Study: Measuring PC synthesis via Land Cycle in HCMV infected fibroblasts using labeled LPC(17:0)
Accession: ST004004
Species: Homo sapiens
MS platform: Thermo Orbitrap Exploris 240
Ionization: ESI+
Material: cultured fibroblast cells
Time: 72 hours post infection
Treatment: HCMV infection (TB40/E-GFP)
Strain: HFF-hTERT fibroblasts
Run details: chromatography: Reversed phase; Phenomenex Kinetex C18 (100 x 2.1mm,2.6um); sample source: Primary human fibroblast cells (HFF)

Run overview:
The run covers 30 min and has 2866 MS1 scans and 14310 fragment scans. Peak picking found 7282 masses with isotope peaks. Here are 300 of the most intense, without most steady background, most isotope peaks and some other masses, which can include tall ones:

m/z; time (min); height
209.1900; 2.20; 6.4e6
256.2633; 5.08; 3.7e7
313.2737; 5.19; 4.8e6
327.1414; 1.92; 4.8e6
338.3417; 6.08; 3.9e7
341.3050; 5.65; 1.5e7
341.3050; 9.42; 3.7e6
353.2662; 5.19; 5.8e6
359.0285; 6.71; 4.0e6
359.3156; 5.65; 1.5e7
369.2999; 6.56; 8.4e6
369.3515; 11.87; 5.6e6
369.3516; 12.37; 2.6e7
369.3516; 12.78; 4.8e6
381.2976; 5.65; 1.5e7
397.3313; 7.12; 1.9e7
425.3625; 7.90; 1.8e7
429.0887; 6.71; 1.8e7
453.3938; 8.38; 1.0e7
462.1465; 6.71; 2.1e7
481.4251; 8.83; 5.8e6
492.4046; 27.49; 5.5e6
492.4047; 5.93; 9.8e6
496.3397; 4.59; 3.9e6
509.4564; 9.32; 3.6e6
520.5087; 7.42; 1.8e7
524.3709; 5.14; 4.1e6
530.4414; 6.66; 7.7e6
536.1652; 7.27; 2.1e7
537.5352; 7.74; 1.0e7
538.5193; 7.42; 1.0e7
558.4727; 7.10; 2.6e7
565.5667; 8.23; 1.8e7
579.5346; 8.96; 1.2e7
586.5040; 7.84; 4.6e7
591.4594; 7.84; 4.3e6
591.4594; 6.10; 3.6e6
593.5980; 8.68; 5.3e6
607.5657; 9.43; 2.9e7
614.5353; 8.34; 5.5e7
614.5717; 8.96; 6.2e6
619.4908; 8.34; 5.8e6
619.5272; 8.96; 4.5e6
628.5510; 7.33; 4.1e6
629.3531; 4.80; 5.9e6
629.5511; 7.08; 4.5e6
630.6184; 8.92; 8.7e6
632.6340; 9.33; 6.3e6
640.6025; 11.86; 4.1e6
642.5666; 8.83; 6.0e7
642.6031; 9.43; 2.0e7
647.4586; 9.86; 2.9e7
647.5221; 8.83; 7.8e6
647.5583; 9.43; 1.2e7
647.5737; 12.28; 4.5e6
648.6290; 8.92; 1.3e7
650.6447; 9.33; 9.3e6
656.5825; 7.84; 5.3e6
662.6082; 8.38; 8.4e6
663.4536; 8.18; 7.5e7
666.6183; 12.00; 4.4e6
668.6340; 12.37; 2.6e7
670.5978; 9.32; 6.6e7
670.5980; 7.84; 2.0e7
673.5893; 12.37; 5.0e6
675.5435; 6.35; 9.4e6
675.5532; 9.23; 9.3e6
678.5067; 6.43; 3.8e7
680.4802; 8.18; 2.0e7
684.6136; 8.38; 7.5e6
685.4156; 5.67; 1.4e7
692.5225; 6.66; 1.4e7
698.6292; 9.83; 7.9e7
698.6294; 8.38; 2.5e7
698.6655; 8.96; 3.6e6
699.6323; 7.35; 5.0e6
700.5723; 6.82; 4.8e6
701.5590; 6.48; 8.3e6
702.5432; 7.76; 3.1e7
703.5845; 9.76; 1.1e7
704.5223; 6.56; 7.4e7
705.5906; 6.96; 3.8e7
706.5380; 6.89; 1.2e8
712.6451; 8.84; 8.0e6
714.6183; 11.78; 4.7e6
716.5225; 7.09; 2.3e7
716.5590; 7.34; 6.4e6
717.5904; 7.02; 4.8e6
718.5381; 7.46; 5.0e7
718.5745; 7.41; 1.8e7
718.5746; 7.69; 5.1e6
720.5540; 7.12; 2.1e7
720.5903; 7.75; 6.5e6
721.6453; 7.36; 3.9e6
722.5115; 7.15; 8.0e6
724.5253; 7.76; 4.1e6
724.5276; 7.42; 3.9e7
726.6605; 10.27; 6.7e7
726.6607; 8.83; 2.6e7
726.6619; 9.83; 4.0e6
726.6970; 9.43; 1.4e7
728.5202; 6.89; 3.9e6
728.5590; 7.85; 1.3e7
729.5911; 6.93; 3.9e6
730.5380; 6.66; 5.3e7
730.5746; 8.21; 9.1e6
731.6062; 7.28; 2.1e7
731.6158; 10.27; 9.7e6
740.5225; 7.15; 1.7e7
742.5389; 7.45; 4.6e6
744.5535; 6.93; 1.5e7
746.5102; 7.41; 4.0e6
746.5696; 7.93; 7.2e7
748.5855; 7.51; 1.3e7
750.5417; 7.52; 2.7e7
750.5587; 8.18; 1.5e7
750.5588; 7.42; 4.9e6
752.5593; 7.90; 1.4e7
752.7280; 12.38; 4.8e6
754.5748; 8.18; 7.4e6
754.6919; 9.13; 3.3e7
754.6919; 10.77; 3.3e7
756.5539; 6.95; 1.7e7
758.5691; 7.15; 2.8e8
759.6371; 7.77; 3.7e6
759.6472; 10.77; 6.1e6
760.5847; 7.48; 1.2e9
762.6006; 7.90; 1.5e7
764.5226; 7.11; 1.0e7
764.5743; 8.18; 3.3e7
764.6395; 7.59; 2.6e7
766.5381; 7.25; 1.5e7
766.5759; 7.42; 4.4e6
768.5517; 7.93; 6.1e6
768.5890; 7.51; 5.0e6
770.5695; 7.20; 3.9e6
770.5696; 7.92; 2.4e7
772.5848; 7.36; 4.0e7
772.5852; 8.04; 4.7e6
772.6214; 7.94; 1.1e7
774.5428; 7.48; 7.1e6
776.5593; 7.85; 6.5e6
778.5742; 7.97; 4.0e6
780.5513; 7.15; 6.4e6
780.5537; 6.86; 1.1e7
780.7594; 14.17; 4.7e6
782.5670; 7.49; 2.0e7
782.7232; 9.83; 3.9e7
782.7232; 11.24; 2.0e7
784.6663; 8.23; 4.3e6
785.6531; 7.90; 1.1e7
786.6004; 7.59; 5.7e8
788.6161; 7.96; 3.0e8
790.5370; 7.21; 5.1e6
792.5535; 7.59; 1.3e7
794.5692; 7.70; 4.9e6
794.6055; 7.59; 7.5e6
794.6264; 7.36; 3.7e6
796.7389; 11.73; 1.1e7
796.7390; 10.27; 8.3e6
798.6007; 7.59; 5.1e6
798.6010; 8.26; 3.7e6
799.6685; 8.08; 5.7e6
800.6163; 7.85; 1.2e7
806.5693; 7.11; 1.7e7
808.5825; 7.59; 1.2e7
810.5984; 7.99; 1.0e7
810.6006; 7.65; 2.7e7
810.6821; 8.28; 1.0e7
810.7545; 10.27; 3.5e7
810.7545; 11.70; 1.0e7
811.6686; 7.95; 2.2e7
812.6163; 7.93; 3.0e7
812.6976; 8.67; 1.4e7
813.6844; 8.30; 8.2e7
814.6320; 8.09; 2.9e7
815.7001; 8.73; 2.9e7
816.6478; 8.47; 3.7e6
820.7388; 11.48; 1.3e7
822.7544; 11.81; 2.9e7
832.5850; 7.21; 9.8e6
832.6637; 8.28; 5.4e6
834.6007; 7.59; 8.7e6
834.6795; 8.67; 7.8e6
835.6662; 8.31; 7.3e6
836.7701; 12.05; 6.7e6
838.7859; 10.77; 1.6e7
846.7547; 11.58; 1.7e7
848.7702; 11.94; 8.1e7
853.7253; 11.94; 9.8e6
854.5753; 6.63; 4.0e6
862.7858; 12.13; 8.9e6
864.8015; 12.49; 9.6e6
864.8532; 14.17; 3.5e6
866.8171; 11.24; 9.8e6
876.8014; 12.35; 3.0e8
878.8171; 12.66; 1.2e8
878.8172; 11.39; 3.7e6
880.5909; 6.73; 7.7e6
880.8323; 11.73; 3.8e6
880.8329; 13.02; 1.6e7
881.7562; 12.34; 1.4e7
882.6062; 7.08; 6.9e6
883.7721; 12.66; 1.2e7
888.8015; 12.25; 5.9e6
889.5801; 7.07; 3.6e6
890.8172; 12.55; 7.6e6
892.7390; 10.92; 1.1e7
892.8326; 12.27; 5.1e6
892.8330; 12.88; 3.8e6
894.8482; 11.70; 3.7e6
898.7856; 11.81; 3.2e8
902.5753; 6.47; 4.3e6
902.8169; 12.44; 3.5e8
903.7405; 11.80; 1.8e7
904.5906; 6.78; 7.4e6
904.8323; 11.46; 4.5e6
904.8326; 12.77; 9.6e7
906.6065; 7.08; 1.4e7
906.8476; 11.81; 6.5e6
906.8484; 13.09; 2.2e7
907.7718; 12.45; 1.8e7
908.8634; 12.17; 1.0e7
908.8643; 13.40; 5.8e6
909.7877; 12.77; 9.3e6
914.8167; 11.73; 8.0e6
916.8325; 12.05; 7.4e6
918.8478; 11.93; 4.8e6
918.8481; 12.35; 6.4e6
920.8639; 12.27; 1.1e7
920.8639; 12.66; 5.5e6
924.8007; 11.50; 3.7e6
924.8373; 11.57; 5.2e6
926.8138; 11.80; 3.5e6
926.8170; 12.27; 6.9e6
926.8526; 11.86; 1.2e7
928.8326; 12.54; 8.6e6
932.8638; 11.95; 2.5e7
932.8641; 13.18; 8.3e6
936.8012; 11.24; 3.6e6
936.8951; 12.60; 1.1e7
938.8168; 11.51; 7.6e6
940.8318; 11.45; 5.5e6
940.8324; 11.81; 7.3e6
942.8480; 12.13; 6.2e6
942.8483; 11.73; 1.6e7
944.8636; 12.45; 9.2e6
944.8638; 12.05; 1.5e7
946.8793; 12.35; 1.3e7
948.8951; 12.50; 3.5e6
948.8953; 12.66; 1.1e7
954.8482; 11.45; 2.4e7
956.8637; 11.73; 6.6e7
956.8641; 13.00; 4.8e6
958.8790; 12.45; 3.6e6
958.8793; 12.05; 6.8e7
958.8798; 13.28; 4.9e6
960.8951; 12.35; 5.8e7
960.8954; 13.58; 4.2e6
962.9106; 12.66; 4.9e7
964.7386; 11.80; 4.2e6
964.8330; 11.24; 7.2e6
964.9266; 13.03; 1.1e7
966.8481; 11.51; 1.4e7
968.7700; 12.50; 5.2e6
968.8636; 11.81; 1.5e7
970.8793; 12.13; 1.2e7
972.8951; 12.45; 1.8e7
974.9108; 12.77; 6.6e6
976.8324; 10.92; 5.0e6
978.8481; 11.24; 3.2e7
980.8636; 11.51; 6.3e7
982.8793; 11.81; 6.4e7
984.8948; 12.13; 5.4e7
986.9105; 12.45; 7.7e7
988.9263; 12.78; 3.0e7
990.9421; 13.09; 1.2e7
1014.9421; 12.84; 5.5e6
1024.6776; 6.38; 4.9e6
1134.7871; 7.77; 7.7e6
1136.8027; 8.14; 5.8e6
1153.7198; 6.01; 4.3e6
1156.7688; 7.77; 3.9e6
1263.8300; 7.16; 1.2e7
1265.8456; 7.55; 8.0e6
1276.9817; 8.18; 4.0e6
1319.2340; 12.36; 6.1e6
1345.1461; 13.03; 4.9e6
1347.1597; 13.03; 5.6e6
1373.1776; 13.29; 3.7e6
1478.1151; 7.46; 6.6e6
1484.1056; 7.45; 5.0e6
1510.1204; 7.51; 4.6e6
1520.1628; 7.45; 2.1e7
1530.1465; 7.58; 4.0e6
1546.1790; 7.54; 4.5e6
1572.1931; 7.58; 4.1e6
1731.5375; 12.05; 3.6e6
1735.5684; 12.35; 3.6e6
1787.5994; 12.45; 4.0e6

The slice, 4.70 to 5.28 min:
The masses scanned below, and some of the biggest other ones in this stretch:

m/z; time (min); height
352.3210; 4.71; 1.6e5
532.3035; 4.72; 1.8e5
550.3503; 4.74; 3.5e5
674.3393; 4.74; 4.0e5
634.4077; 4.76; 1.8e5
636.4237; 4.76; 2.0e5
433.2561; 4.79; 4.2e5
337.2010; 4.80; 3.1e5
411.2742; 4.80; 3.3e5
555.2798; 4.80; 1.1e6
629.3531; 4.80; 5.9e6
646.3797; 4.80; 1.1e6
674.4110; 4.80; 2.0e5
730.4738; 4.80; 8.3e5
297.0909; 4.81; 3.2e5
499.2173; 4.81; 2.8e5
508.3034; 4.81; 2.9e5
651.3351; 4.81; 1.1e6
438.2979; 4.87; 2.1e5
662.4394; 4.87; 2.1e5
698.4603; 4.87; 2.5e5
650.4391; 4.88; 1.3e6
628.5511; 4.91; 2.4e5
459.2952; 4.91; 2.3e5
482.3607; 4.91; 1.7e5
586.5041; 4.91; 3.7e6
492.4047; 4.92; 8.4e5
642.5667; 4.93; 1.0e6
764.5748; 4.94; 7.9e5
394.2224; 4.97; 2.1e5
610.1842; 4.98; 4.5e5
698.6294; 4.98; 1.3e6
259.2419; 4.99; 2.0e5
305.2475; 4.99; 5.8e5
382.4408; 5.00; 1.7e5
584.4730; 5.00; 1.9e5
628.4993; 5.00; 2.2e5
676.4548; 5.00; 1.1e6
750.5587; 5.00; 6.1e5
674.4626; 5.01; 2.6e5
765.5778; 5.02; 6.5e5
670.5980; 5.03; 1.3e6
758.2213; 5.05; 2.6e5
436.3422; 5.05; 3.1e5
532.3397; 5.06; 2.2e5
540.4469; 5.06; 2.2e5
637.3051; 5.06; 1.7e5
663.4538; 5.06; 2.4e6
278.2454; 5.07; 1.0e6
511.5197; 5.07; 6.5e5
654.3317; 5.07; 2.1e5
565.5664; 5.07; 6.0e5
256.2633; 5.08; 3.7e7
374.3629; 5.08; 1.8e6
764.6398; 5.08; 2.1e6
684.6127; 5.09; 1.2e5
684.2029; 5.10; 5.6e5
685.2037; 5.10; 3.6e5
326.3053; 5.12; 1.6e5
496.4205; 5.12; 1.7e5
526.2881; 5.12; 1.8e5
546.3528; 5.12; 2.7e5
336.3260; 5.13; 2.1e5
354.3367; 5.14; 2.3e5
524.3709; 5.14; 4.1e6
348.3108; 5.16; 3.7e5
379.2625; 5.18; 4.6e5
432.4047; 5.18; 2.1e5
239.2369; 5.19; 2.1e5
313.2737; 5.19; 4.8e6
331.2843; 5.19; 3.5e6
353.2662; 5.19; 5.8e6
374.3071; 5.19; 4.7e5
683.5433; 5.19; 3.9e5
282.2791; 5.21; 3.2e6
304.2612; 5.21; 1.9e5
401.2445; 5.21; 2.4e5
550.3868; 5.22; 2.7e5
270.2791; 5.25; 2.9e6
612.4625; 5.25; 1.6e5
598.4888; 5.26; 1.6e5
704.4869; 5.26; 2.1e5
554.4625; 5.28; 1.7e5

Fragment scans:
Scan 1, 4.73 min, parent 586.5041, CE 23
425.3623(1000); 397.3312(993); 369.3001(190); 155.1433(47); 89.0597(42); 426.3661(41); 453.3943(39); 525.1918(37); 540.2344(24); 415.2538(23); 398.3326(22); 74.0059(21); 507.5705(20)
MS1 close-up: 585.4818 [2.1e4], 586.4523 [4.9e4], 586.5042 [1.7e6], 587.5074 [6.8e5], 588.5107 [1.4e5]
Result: Peaks explained: 425.3623 C26H49O4+, 397.3312 C24H45O4+, 369.3001 C22H41O4+. Ion C34H68NO6+, likely [M+NH4]+ of C34H64O6; structure open. Likely class: Glycerolipids.

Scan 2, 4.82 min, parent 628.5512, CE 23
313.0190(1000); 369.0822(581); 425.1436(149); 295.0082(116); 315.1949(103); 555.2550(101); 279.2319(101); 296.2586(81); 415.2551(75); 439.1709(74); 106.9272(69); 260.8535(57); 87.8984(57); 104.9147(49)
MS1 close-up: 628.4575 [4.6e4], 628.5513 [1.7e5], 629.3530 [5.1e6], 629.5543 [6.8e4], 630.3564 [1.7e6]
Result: Best ion formula, uncertain: C37H74NO6+. A better scan would help confirm this. Some main peaks are unassigned, so the spectrum may be mixed.

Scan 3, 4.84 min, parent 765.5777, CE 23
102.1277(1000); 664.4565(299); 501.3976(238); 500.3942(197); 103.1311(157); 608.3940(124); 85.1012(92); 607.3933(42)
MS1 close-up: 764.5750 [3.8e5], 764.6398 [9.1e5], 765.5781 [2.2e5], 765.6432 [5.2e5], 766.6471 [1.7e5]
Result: No formula scored well. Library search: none. The spectrum may be mixed.

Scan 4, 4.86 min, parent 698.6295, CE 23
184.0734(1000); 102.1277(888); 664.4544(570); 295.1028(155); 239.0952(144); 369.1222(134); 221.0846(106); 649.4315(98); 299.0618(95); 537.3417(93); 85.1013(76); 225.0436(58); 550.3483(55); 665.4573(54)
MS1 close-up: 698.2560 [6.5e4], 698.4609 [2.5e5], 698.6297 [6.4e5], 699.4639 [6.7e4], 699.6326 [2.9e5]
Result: No formula scored well. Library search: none.

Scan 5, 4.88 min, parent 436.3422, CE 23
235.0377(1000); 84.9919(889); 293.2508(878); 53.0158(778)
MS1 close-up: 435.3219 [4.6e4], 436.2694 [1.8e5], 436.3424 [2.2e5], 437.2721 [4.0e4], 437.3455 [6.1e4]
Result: Ion formula C26H46NO4+; adduct and structure open.

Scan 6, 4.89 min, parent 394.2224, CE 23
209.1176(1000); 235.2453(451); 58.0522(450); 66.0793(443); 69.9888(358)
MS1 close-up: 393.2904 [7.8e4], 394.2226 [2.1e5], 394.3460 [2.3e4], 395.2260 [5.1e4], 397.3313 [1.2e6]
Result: Best ion formula, uncertain: C21H32NO6+.

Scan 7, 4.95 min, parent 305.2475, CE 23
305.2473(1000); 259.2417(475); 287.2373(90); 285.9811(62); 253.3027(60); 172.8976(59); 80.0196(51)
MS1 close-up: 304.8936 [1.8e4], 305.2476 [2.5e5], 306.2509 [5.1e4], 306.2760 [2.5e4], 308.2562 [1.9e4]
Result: Ion formula C20H33O2+; adduct and structure open.
Candidates for C20H32O2 [M+H]+, with the chance of each: 19% 8-Abietenic acid, CC(C)C1CCC2=C(CCC3C(C)(C(=O)O)CCCC23C)C1; 5% 8(14)-Abietenic acid, CC(C)C1C=C2CCC3C(C)(C(=O)O)CCCC3(C)C2CC1; 3% CCC1(C)C=C2CCC3C(C)(C(=O)O)CCCC3(C)C2CC1; 73% none of these

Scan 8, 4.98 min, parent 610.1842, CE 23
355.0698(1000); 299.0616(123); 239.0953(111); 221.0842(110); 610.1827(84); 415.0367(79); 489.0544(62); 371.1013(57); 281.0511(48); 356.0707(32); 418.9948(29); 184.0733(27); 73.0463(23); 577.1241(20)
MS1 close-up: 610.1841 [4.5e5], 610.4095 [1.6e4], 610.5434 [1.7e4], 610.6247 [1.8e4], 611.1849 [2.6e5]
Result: Likely siloxane background ion.

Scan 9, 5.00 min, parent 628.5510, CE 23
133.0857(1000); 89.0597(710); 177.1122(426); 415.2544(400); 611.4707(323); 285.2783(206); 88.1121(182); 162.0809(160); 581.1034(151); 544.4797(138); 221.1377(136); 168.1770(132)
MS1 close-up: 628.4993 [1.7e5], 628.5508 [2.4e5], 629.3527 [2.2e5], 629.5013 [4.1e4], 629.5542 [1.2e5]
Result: Best ion formula, uncertain: C37H74NO6+.

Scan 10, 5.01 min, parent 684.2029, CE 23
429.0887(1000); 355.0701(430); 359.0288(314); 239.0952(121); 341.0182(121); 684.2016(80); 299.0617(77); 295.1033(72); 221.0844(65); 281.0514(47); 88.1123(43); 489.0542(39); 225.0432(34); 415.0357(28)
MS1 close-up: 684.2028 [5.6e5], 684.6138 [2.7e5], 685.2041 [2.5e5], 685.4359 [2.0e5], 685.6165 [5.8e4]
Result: Likely siloxane background ion.

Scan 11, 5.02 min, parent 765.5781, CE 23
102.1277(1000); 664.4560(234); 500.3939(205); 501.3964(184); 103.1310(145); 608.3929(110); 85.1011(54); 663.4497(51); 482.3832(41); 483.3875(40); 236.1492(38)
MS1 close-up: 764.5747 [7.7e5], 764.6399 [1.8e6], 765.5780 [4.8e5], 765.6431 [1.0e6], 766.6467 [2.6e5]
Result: No formula scored well. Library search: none. The spectrum may be mixed.

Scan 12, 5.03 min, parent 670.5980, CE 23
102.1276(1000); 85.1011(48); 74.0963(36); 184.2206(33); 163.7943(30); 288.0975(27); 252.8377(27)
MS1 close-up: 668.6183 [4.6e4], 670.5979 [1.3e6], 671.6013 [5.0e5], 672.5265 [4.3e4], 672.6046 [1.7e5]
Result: Best ion formula, uncertain: C40H80NO6+.

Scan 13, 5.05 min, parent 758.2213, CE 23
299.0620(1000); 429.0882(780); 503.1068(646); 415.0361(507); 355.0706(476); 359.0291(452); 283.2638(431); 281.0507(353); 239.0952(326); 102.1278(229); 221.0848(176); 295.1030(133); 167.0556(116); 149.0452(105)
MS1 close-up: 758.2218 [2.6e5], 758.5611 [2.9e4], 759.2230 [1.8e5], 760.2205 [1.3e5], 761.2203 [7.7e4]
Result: No formula scored well. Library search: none.

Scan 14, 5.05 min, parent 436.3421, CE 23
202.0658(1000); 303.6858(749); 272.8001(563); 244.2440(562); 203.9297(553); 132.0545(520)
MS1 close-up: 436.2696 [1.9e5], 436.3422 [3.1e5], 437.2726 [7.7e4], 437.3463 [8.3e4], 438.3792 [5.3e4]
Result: Best ion formula, uncertain: C26H46NO4+. Some main peaks are unassigned, so the spectrum may be mixed.

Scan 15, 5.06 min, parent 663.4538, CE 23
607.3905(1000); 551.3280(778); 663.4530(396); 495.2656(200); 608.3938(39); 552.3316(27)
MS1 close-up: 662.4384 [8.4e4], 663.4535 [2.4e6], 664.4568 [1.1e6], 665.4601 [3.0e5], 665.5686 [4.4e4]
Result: Neutral losses: C4H8 to 607.3905. Likely Tris(2,4-di-tert-butylphenyl)phosphate, CC(C)(C)c1ccc(OP(=O)(Oc2ccc(C(C)(C)C)cc2C(C)(C)C)Oc2ccc(C(C)(C)C)cc2C(C)(C)C)c(C(C)(C)C)c1 (C42H63O4P, [M+H]+). Likely class: Organic phosphoric acids and derivatives.
Candidates for C42H63O4P [M+H]+, with the chance of each: 78% Tris(2,4-di-tert-butylphenyl)phosphate, CC(C)(C)c1ccc(OP(=O)(Oc2ccc(C(C)(C)C)cc2C(C)(C)C)Oc2ccc(C(C)(C)C)cc2C(C)(C)C)c(C(C)(C)C)c1; 22% none of these

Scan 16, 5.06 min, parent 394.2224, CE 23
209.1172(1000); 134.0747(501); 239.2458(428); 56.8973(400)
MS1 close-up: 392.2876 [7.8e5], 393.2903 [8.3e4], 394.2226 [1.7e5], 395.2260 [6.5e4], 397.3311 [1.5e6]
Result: Best ion formula, uncertain: C21H32NO6+.

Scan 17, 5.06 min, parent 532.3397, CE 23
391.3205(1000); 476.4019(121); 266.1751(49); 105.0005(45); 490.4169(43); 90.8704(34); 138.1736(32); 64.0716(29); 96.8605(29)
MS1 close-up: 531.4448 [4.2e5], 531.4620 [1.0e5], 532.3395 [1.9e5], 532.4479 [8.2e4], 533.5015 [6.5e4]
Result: Lipid: LPE 22:3 (C27H50NO7P, [M+H]+).

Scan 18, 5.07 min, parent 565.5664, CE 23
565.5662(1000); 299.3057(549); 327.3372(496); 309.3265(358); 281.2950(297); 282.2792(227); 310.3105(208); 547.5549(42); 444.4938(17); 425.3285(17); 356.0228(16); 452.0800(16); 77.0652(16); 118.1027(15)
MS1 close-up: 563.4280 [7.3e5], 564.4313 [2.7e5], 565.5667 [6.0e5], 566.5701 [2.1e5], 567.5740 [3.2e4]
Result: Assigned ions: 327.3372 C20H43N2O+, 299.3057 C18H39N2O+. [M+H]+ of C36H72N2O2; probably N-[2-(hexadecanoylamino)ethyl]octadecanamide, CCCCCCCCCCCCCCCCCC(=O)NCCNC(=O)CCCCCCCCCCCCCCC or a near isomer.

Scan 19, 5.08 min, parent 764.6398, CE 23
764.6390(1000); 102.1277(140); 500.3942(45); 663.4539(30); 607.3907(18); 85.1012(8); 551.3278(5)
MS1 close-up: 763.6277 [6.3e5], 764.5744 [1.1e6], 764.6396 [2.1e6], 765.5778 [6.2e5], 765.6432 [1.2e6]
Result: No formula scored well. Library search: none.

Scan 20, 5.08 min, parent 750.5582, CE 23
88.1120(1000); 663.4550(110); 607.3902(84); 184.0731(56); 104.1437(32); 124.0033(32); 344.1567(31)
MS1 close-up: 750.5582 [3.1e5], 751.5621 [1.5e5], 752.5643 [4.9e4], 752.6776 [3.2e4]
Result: Tentative formulas, best first: C47H77NO4P+ 0.28. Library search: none.

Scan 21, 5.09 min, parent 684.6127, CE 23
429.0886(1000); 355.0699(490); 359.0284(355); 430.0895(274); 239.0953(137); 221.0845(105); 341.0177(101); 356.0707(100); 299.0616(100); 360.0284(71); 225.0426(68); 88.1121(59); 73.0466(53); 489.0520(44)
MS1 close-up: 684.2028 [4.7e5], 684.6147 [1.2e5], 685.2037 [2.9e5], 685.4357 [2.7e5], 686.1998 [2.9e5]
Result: Likely siloxane background ion. The spectrum may be mixed.

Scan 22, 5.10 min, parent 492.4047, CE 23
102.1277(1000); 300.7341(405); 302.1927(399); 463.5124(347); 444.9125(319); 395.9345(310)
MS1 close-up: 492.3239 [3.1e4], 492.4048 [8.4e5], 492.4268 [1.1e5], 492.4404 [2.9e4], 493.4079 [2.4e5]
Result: Best ion formula, uncertain: C30H54NO4+. Some main peaks are unassigned, so the spectrum may be mixed.

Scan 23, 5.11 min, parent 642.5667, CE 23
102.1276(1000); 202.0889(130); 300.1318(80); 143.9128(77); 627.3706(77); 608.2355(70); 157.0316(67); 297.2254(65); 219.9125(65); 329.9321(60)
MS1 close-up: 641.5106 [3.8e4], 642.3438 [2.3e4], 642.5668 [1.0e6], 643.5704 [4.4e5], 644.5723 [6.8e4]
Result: Best ion formula, uncertain: C38H76NO6+. This ion alone may not settle the call.

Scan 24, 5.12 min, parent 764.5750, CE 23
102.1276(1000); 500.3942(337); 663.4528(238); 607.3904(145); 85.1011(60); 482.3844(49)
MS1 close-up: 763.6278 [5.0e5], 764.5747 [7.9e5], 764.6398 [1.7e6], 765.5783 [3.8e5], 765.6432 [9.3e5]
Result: No formula scored well. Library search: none. The spectrum may be mixed.

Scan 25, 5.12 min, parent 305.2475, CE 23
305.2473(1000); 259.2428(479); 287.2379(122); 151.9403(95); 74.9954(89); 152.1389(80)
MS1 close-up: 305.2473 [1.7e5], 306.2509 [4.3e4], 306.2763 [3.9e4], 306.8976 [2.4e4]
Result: Neutral losses: H2O to 287.2379, CH2O2 to 259.2428. Ion C20H33O2+, likely [M+H]+ of C20H32O2; structure open. Likely class: Prenol lipids.
Candidates for C20H32O2 [M+H]+, with the chance of each: 26% 8-Abietenic acid, CC(C)C1CCC2=C(CCC3C(C)(C(=O)O)CCCC23C)C1; 7% CCC1(C)C=C2CCC3C(C)(C(=O)O)CCCC3(C)C2CC1; 4% CCC1(C)CCC2(C)C(CCC3C4(C)CCCC32OC4=O)C1; 63% none of these

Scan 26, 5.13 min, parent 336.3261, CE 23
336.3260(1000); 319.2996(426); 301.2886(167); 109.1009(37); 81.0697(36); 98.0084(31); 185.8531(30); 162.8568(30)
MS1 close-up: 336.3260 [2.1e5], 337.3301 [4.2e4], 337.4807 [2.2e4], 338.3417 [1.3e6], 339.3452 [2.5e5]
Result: Assigned ions: 319.2996 C22H39O+, 301.2886 C22H37+. Ion formula C22H42NO+; adduct and structure open.

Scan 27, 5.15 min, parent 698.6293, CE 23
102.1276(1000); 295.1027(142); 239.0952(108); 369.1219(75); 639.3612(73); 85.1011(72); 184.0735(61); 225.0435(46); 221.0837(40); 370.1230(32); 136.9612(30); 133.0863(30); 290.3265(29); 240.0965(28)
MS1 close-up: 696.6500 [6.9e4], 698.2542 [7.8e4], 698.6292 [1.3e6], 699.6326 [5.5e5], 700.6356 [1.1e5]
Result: Tentative formulas, best first: C42H84NO6+ 0.66. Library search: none.

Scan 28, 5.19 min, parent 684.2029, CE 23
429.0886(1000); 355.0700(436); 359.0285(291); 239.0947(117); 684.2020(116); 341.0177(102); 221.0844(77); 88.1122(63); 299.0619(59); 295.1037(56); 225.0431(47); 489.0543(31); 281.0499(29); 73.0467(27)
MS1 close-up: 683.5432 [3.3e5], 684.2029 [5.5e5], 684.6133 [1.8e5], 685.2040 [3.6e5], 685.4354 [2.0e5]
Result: Likely siloxane background ion. The spectrum may be mixed.

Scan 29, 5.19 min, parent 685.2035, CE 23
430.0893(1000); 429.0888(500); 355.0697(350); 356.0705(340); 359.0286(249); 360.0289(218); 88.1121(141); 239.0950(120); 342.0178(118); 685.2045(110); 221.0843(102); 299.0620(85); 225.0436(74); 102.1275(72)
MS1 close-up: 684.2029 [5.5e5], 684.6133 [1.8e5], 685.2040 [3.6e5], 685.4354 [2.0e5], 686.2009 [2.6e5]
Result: Likely siloxane background ion. The spectrum may be mixed.

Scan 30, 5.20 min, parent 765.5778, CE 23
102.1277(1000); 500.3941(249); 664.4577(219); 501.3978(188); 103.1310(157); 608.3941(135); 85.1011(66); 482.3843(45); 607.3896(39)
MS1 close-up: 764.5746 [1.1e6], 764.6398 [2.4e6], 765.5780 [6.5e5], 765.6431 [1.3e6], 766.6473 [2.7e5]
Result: No formula scored well. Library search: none. The spectrum may be mixed.

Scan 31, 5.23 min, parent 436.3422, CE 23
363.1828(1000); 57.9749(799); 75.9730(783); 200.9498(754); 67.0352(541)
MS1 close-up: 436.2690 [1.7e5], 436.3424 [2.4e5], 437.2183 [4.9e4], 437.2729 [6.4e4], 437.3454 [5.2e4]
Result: Best ion formula, uncertain: C26H46NO4+. Some main peaks are unassigned, so the spectrum may be mixed.

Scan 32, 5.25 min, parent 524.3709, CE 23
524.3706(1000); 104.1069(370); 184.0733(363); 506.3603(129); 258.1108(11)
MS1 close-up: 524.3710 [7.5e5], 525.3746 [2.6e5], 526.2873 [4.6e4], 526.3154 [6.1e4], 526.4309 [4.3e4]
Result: lysophosphatidylcholine; LPC 18:0; C26H54NO7P; [M+H]+.

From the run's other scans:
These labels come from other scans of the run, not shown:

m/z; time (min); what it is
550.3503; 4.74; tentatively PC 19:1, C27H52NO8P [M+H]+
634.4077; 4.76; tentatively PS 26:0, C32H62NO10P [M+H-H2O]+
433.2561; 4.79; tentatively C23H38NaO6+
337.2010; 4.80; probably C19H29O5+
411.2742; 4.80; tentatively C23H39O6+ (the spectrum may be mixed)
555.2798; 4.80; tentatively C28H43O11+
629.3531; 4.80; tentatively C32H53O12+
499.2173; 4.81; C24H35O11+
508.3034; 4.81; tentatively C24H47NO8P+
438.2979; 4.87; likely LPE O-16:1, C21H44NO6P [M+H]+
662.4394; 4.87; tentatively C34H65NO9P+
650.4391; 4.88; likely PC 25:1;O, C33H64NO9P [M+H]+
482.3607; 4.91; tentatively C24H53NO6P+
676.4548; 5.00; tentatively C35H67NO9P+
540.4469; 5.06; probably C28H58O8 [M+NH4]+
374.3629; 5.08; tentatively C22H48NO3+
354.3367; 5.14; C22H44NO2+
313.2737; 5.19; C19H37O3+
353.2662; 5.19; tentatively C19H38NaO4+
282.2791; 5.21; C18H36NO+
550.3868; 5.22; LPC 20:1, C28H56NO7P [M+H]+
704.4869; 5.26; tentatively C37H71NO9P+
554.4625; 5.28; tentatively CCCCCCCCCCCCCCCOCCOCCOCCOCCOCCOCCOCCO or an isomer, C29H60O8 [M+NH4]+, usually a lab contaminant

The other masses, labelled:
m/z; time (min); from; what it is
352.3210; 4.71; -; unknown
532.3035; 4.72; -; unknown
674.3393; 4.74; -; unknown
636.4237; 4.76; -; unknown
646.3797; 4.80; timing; probably [M+NH4]+ of the molecule that gives 629.3531 (tentatively C32H52O12)
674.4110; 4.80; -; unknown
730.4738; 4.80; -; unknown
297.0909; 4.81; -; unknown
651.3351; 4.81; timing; probably [M+Na]+ of the molecule that gives 629.3531 (tentatively C32H52O12)
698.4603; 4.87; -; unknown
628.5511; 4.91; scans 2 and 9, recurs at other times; tentatively C37H74NO6+ (the spectrum may be mixed) (perhaps background, or a peak's tail)
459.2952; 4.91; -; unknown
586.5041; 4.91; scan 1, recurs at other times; probably C34H64O6 [M+NH4]+ (perhaps background, or a peak's tail)
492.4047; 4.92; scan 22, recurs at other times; tentatively C30H54NO4+ (the spectrum may be mixed) (perhaps background, or a peak's tail)
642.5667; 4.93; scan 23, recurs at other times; tentatively C38H76NO6+ (perhaps background, or a peak's tail)
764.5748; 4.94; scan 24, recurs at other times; unknown (perhaps background, or a peak's tail)
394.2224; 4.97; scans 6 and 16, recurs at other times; tentatively C21H32NO6+ (perhaps background, or a peak's tail)
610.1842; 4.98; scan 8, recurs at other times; probably a siloxane background ion (perhaps background, or a peak's tail)
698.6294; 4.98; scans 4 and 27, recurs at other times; unknown (perhaps background, or a peak's tail)
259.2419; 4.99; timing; probably an in-source fragment of the molecule that gives 305.2475 (C20H32O2)
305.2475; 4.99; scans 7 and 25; probably C20H32O2 [M+H]+
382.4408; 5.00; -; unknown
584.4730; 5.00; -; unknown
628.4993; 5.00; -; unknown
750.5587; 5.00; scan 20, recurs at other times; unknown (perhaps background, or a peak's tail)
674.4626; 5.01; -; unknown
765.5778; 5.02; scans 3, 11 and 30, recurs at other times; unknown (perhaps background, or a peak's tail)
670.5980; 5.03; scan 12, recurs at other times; tentatively C40H80NO6+ (perhaps background, or a peak's tail)
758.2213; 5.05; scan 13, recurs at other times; unknown (perhaps background, or a peak's tail)
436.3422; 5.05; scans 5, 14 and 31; probably C26H46NO4+
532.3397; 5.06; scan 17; LPE 22:3, C27H50NO7P [M+H]+
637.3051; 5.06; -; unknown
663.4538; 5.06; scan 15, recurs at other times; likely Tris(2,4-di-tert-butylphenyl)phosphate, C42H63O4P [M+H]+, usually a lab contaminant (perhaps background, or a peak's tail)
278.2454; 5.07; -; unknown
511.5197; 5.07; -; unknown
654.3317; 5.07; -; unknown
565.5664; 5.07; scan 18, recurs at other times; likely N-[2-(hexadecanoylamino)ethyl]octadecanamide or an isomer, C36H72N2O2 [M+H]+, usually a lab contaminant (perhaps background, or a peak's tail)
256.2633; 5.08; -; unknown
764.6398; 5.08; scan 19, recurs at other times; unknown (perhaps background, or a peak's tail)
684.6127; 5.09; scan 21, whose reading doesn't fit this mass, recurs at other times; unknown (perhaps background, or a peak's tail)
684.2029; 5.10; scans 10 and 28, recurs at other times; probably a siloxane background ion (perhaps background, or a peak's tail)
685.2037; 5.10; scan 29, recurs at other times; probably a siloxane background ion (perhaps background, or a peak's tail)
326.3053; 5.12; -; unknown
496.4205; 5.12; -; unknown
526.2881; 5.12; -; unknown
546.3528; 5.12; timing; probably [M+Na]+ of the molecule that gives 524.3709 (LPC 18:0)
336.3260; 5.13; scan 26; C22H42NO+
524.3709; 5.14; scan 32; LPC 18:0, C26H54NO7P [M+H]+
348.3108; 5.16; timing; probably [M+NH4]+ of the molecule that gives 353.2662 (tentatively C19H38O4)
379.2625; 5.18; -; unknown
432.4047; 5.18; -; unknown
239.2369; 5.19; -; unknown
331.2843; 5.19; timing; probably [M+H]+ of the molecule that gives 353.2662 (tentatively C19H38O4)
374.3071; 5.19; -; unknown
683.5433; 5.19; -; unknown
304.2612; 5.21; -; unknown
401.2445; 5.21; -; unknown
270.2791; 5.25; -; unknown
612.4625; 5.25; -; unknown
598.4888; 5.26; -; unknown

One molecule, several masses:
- At 4.80 min, 3 masses probably come from one molecule, C32H52O12: 629.3531 [M+H]+, 651.3351 [M+Na]+ and 646.3797 [M+NH4]+.
- At 4.99 min, 2 masses probably come from one molecule, C20H32O2: 305.2475 [M+H]+ and 259.2419 fragment.
- At 5.14 min, 2 masses probably come from one molecule, LPC 18:0 (C26H54NO7P): 524.3709 [M+H]+ and 546.3528 [M+Na]+.
- At 5.19 min, 3 masses probably come from one molecule, C19H38O4: 353.2662 [M+Na]+, 331.2843 [M+H]+ and 348.3108 [M+NH4]+.